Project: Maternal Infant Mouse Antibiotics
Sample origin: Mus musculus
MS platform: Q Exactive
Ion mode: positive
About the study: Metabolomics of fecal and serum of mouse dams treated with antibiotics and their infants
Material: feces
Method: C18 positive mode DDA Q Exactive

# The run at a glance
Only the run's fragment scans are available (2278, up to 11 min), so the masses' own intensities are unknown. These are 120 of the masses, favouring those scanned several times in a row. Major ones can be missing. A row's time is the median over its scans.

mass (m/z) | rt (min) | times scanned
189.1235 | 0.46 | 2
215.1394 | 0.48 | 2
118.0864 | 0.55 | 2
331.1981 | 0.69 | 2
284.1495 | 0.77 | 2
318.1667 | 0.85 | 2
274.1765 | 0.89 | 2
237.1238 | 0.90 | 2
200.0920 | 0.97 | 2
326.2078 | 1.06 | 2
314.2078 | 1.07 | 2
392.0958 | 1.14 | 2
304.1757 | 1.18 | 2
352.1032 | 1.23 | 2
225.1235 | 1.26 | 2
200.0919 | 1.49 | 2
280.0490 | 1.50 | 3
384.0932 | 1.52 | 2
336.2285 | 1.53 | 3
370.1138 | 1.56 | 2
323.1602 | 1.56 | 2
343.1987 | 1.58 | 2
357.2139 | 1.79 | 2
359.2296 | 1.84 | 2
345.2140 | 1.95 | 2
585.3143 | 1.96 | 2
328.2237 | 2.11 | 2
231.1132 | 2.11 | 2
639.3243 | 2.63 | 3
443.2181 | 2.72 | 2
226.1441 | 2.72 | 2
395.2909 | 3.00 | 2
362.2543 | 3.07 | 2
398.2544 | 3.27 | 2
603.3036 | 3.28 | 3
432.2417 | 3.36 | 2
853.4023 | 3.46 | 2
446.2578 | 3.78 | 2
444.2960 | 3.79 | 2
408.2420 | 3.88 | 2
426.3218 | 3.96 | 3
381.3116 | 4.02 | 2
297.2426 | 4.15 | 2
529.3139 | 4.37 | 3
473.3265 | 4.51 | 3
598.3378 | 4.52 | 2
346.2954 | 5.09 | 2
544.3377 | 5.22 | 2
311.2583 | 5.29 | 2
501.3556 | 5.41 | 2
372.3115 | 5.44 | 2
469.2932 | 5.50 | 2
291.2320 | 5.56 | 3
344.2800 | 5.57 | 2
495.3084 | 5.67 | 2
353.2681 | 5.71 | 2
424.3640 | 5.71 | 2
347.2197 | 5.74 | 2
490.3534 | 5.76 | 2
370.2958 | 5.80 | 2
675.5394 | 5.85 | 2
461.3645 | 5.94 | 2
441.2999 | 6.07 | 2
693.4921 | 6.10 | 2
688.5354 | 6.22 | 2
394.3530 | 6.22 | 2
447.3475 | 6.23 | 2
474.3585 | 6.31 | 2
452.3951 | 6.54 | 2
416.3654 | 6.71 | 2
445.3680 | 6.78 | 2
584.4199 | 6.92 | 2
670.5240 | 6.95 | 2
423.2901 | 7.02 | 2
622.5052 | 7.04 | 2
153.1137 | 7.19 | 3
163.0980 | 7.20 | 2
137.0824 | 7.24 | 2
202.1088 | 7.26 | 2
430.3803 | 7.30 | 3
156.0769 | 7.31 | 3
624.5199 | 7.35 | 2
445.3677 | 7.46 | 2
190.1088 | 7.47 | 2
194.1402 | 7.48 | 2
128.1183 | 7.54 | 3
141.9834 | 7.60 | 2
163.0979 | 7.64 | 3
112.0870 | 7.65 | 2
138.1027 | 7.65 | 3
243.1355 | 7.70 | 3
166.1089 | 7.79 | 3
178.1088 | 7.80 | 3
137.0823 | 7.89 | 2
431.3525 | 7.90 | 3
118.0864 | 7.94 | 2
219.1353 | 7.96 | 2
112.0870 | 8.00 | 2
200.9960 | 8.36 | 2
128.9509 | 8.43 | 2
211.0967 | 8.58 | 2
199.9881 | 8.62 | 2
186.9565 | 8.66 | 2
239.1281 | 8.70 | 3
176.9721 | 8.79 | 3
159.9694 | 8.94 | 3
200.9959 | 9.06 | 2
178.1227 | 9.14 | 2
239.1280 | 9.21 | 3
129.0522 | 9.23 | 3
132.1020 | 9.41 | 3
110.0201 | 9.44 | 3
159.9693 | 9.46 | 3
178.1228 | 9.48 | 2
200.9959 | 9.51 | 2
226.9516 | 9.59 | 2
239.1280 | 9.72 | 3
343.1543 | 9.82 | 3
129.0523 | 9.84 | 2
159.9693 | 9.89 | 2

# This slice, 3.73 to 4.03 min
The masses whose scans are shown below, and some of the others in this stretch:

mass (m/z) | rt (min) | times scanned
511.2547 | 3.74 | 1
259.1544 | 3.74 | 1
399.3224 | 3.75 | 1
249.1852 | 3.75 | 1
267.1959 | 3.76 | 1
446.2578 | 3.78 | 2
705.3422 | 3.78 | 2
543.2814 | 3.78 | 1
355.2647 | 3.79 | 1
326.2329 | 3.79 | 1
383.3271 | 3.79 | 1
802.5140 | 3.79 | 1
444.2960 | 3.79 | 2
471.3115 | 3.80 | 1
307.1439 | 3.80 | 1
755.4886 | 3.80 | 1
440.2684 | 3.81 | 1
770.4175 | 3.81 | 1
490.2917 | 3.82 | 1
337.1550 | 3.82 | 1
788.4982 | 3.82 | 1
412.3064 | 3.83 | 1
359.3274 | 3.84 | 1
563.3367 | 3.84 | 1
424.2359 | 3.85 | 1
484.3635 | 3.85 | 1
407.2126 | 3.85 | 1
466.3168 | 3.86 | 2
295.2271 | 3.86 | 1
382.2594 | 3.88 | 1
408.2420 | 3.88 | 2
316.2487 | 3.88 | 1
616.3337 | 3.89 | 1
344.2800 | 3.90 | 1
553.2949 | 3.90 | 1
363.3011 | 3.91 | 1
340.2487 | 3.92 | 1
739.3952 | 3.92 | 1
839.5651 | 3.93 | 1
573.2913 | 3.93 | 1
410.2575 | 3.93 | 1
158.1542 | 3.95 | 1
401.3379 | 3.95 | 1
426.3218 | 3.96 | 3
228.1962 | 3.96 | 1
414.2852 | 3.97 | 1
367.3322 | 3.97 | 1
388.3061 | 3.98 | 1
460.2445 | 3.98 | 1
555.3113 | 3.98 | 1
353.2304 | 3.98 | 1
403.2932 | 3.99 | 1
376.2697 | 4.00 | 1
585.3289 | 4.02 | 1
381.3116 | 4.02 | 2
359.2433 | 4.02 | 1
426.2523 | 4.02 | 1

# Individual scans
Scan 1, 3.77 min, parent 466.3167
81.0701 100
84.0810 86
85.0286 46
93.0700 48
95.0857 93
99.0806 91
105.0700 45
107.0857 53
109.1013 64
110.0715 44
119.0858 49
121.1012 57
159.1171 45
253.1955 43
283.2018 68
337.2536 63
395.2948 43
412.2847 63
Precursor loses 3 H2O to 412.2847. Fragment formulas: 99.0806 C6H11O+, 95.0857 C7H11+, 84.0810 C5H10N+, 81.0701 C6H9+. Likely formula C26H43NO6 ([M+H]+, ion C26H44NO6+). Estimated probability 0.83.
Possible structures for C26H43NO6 [M+H]+ (probability):
- CC(CCC(=O)NCC(=O)O)C1CCC2C3(O)CCC4CC(O)CCC4(C)C3CC(O)C12C: 0.09
- glycohyocholic acid, CC(CCC(=O)NCC(=O)O)C1CCC2C3C(O)C(O)C4CC(O)CCC4(C)C3CCC12C: 0.08
- glycocholic acid, CC(CCC(=O)NCC(=O)O)C1CCC2C3C(O)CC4CC(O)CCC4(C)C3CC(O)C12C: 0.06
- other: 0.77

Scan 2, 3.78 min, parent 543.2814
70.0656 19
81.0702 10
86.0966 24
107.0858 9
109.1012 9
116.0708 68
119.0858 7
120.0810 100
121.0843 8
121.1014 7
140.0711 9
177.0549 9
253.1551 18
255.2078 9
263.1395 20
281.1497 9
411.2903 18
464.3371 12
Small ions: 120.0810 C8H10N+, 116.0708 C5H10NO2+, 86.0966 C5H12N+, 81.0702 C6H9+, 70.0656 C4H8N+.

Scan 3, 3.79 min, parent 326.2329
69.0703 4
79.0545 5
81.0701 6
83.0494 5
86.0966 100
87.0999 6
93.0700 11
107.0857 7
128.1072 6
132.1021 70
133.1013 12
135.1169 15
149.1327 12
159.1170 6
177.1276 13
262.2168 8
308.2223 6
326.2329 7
Fragment formulas: 177.1276 C12H17O+, 135.1169 C10H15+, 132.1021 C6H14NO2+, 86.0966 C5H12N+. Likely formula C18H31NO4 ([M+H]+, ion C18H32NO4+). Estimated probability 0.70.
Possible structures for C18H31NO4 [M+H]+ (probability):
- N-<9,10-dihydrojasmonoyl>-(S)-isoleucine, CCCCCC1C(=O)CCC1CC(=O)NC(C(=O)O)C(C)CC: 0.21
- other: 0.79

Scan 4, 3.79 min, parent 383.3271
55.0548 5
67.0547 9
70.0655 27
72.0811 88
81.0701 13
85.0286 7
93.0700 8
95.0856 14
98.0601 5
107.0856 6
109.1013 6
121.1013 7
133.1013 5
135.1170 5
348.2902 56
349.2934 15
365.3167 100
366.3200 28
Assigned product ions: 365.3167 C22H41N2O2+, 72.0811 C4H10N+. Likely formula C22H42N2O3 ([M+H]+, ion C22H43N2O3+). Estimated probability 0.97.

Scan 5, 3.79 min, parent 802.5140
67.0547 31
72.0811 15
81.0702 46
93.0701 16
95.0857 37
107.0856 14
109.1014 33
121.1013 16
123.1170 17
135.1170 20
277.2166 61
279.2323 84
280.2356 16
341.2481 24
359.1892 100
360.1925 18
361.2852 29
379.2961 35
Small ions: 135.1170 C10H15+, 109.1014 C8H13+, 95.0857 C7H11+, 81.0702 C6H9+, 67.0547 C5H7+.

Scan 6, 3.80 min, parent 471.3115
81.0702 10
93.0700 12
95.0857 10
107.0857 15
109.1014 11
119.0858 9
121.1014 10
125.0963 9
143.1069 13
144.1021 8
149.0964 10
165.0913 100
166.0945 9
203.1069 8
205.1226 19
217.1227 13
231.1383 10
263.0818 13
Fragments: 205.1226 C13H17O2+, 165.0913 C10H13O2+. The ion is C29H43O5+. Estimated probability 0.99.

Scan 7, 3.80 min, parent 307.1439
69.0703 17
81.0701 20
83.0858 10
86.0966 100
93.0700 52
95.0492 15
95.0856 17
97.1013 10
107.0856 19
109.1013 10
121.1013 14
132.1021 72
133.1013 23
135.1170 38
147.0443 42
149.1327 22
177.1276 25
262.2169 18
Fragments: 147.0443 C9H7O2+, 133.1013 C10H13+, 93.0700 C7H9+, 86.0966 C5H12N+. Likely formula C19H18N2O2 ([M+H]+, ion C19H19N2O2+). Estimated probability 0.96.

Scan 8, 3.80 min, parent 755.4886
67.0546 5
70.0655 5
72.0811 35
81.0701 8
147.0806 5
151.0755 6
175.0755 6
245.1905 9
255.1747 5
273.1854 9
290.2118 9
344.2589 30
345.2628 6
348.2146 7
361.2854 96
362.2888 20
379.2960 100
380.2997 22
Small ions: 151.0755 C9H11O2+, 81.0701 C6H9+, 72.0811 C4H10N+, 67.0546 C5H7+.

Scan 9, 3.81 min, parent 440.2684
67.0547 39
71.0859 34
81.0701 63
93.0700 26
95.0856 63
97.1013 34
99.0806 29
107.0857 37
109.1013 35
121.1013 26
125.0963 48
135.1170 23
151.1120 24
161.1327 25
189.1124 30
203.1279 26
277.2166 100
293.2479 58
Candidate ion formulas, none certain: C20H42NO7S+ 0.84. Under C20H42NO7S+: fragment formulas: 293.2479 C19H33O2+, 277.2166 C18H29O2+, 95.0856 C7H11+, 81.0701 C6H9+.

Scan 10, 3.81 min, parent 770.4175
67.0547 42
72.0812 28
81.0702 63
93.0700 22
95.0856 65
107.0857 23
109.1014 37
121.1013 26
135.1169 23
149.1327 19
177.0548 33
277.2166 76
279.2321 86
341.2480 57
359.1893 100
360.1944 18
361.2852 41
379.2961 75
Small ions: 109.1014 C8H13+, 95.0856 C7H11+, 81.0702 C6H9+, 72.0812 C4H10N+, 67.0547 C5H7+.

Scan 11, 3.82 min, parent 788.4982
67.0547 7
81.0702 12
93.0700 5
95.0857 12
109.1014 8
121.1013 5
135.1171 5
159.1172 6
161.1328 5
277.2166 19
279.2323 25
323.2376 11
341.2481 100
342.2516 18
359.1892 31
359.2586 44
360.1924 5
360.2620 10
Small ions: 159.1172 C12H15+, 109.1014 C8H13+, 95.0857 C7H11+, 81.0702 C6H9+, 67.0547 C5H7+.

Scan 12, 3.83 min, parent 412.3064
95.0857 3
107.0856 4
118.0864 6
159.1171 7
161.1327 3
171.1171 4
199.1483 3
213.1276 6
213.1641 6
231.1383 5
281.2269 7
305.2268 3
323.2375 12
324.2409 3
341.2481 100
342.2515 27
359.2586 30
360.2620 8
Fragments: 359.2586 C23H35O3+, 341.2481 C23H33O2+, 323.2375 C23H31O+, 281.2269 C21H29+. The ion is C23H42NO5+. Estimated probability 1.00. Class: Steroids and steroid derivatives.

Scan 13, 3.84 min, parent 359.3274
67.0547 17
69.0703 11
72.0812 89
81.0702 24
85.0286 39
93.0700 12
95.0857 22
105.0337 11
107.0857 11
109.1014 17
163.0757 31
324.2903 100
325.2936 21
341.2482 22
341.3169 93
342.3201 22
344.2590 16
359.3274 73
Peaks explained: 341.3169 C20H41N2O2+, 324.2903 C20H38NO2+, 72.0812 C4H10N+. Likely formula C20H42N2O3 ([M+H]+, ion C20H43N2O3+). Estimated probability 0.85.
Possible structures for C20H42N2O3 [M+H]+ (probability):
- NCCCCNC(=O)CCCCCCCCC(O)CCCCCCO (in silico): 0.06
- NCCCCNC(=O)CCCCCCCC(O)CCCCCCCO (in silico): 0.05
- other: 0.89

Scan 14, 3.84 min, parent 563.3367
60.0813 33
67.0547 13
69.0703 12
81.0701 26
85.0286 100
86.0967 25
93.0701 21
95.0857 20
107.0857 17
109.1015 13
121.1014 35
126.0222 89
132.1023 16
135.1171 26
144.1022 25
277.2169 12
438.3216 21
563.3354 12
Assigned product ions: 126.0222 C2H8NO3S+, 85.0286 C4H5O2+. Likely formula C27H50N2O8S ([M+H]+, ion C27H51N2O8S+). Estimated probability 0.92.
Possible structures for C27H50N2O8S [M+H]+ (probability):
- C[N+](C)(C)CC(CC(=O)[O-])OC(=O)CCCCCCCC=CCCCCCCCC(=O)NCCS(=O)(=O)O (in silico): 0.19
- other: 0.81

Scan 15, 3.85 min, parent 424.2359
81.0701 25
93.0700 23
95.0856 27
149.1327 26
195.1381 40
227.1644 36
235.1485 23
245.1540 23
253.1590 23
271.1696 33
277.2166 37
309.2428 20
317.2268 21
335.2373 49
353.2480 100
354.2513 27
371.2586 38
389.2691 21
Small ions: 149.1327 C11H17+, 95.0856 C7H11+, 93.0700 C7H9+, 81.0701 C6H9+.

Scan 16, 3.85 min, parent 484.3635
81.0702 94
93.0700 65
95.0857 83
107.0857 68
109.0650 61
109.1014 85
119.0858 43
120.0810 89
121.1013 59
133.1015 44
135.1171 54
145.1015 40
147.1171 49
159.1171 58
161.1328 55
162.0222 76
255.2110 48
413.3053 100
Assigned ions: 413.3053 C27H41O3+, 109.1014 C8H13+, 81.0702 C6H9+. The ion is C27H50NO6+. Estimated probability 1.00. Class: Steroids and steroid derivatives.

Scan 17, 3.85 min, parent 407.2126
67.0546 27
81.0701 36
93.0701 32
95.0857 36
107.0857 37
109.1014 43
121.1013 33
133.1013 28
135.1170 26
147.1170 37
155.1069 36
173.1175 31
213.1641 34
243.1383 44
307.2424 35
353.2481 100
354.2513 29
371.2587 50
Small ions: 155.1069 C9H15O2+, 147.1170 C11H15+, 109.1014 C8H13+, 107.0857 C8H11+, 95.0857 C7H11+.

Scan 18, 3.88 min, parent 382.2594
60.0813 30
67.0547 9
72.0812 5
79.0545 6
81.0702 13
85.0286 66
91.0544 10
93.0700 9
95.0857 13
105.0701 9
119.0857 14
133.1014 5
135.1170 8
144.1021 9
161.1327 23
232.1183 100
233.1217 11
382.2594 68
Peaks explained: 232.1183 C10H18NO5+, 85.0286 C4H5O2+, 60.0813 C3H10N+. CAR 14:3;O, C21H35NO5, [M+H]+; acylcarnitine by its class-specific fragments.

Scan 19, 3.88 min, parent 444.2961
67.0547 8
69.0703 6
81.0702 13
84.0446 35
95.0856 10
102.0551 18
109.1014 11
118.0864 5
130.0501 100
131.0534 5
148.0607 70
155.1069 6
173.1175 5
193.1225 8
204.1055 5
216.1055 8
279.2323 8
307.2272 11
Fragments: 148.0607 C5H10NO4+, 130.0501 C5H8NO3+. Tentatively 2-(17-carboxyheptadecanoylamino)pentanedioic acid, O=C(O)CCCCCCCCCCCCCCCCC(=O)NC(CCC(=O)O)C(=O)O or a related isomer (C23H41NO7, [M+H]+). Estimated probability 0.52. Class: Carboxylic acids and derivatives.
Possible structures for C23H41NO7 [M+H]+ (probability):
- 2-(17-carboxyheptadecanoylamino)pentanedioic acid, O=C(O)CCCCCCCCCCCCCCCCC(=O)NC(CCC(=O)O)C(=O)O: 0.17
- O=C(O)CCC(NC(=O)CCCCCCCC1OC1CCCCCCCCO)C(=O)O (in silico): 0.05
- CCCCCCC(O)CC1OC1CCCCCCCC(=O)NC(CCC(=O)O)C(=O)O (in silico): 0.04
- other: 0.74

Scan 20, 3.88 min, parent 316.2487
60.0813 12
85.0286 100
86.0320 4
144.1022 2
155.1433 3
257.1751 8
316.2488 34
Assigned product ions: 85.0286 C4H5O2+, 60.0813 C3H10N+. [M+H]+ of CAR 10:0, C17H33NO4; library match, given at the level the spectrum supports.

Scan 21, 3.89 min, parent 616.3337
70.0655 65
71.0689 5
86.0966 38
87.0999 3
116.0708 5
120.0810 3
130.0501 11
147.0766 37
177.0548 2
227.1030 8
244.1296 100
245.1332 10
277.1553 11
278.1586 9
Small ions: 147.0766 C5H11N2O3+, 130.0501 C5H8NO3+, 116.0708 C5H10NO2+, 86.0966 C5H12N+, 70.0655 C4H8N+.

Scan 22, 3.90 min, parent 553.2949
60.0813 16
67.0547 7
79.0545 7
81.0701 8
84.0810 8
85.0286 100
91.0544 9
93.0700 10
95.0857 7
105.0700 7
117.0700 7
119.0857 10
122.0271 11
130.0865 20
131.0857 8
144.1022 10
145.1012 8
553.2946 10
Candidate ion formulas, none certain: C28H45N2O7S+ 0.67. Under C28H45N2O7S+: assigned product ions: 144.1022 C7H14NO2+, 130.0865 C6H12NO2+, 122.0271 C3H8NO2S+, 93.0700 C7H9+, 85.0286 C4H5O2+, 60.0813 C3H10N+.

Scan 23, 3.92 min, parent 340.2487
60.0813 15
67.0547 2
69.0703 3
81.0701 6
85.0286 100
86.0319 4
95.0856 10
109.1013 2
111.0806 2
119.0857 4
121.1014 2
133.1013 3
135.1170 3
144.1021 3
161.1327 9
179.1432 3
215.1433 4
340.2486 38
Fragments: 85.0286 C4H5O2+, 60.0813 C3H10N+. Level 3: CAR 12:2 | C19H33NO4 | [M+H]+.

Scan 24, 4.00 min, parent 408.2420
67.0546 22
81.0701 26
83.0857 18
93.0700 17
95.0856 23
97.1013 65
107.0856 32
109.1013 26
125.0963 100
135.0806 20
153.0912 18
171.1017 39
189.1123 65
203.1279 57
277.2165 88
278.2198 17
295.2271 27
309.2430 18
Small ions: 171.1017 C9H15O3+, 125.0963 C8H13O+, 107.0856 C8H11+, 97.1013 C7H13+, 81.0701 C6H9+. Candidate ion formulas, none certain: C19H38NO6S+ 0.50.

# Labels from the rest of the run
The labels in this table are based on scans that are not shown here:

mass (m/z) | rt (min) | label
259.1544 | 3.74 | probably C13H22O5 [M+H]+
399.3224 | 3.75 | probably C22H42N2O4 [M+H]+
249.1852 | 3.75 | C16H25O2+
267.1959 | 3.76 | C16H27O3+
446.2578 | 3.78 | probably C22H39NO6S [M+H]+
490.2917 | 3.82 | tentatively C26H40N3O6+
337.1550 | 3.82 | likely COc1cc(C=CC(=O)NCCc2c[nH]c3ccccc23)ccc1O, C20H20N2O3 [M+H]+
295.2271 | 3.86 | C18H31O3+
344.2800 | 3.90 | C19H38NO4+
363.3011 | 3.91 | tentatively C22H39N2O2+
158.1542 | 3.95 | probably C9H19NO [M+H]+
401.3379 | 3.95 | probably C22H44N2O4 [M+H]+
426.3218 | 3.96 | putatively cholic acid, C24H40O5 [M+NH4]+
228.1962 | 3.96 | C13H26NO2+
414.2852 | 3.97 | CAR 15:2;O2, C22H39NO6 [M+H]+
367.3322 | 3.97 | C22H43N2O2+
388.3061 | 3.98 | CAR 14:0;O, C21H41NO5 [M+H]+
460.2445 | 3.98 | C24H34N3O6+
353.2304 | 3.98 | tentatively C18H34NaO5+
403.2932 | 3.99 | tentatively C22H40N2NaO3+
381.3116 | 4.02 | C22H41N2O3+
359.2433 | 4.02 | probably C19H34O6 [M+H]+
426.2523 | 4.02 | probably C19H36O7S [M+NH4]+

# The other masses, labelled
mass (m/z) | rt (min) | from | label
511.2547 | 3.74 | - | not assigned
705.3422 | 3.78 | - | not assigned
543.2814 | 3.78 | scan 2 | not assigned
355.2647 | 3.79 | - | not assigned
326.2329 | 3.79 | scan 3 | probably C18H31NO4 [M+H]+
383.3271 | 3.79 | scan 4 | probably C22H42N2O3 [M+H]+
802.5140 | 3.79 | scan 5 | not assigned
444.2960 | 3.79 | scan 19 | tentatively 2-(17-carboxyheptadecanoylamino)pentanedioic acid or an isomer, C23H41NO7 [M+H]+
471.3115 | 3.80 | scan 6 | C29H43O5+
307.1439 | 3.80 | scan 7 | probably C19H18N2O2 [M+H]+
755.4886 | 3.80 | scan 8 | not assigned
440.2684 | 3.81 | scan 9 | not assigned
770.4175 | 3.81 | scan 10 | not assigned
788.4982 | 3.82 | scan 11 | not assigned
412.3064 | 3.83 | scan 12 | C23H42NO5+
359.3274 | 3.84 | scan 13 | probably C20H42N2O3 [M+H]+
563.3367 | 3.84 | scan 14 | probably C27H50N2O8S [M+H]+
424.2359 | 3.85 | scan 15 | not assigned
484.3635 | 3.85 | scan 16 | C27H50NO6+
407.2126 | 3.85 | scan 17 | not assigned
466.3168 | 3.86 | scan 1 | probably C26H43NO6 [M+H]+
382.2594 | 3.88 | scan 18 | CAR 14:3;O, C21H35NO5 [M+H]+
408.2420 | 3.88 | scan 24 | not assigned
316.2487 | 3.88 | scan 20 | putatively CAR 10:0, C17H33NO4 [M+H]+
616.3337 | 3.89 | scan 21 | not assigned
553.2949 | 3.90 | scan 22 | not assigned
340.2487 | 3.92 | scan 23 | CAR 12:2, C19H33NO4 [M+H]+
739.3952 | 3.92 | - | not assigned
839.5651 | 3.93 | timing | probably [2M+Na]+ of the molecule that gives 426.3218 (putatively cholic acid)
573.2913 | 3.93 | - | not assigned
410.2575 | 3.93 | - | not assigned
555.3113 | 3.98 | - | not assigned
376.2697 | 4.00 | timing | probably [M+NH4]+ of the molecule that gives 359.2433 (C19H34O6)
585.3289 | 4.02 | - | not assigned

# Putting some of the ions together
- At 3.96 min, 2 masses probably come from one molecule, putatively cholic acid (C24H40O5): 426.3218 [M+NH4]+ and 839.5651 [2M+Na]+.
- At 4.02 min, 2 masses probably come from one molecule, C19H34O6: 359.2433 [M+H]+ and 376.2697 [M+NH4]+.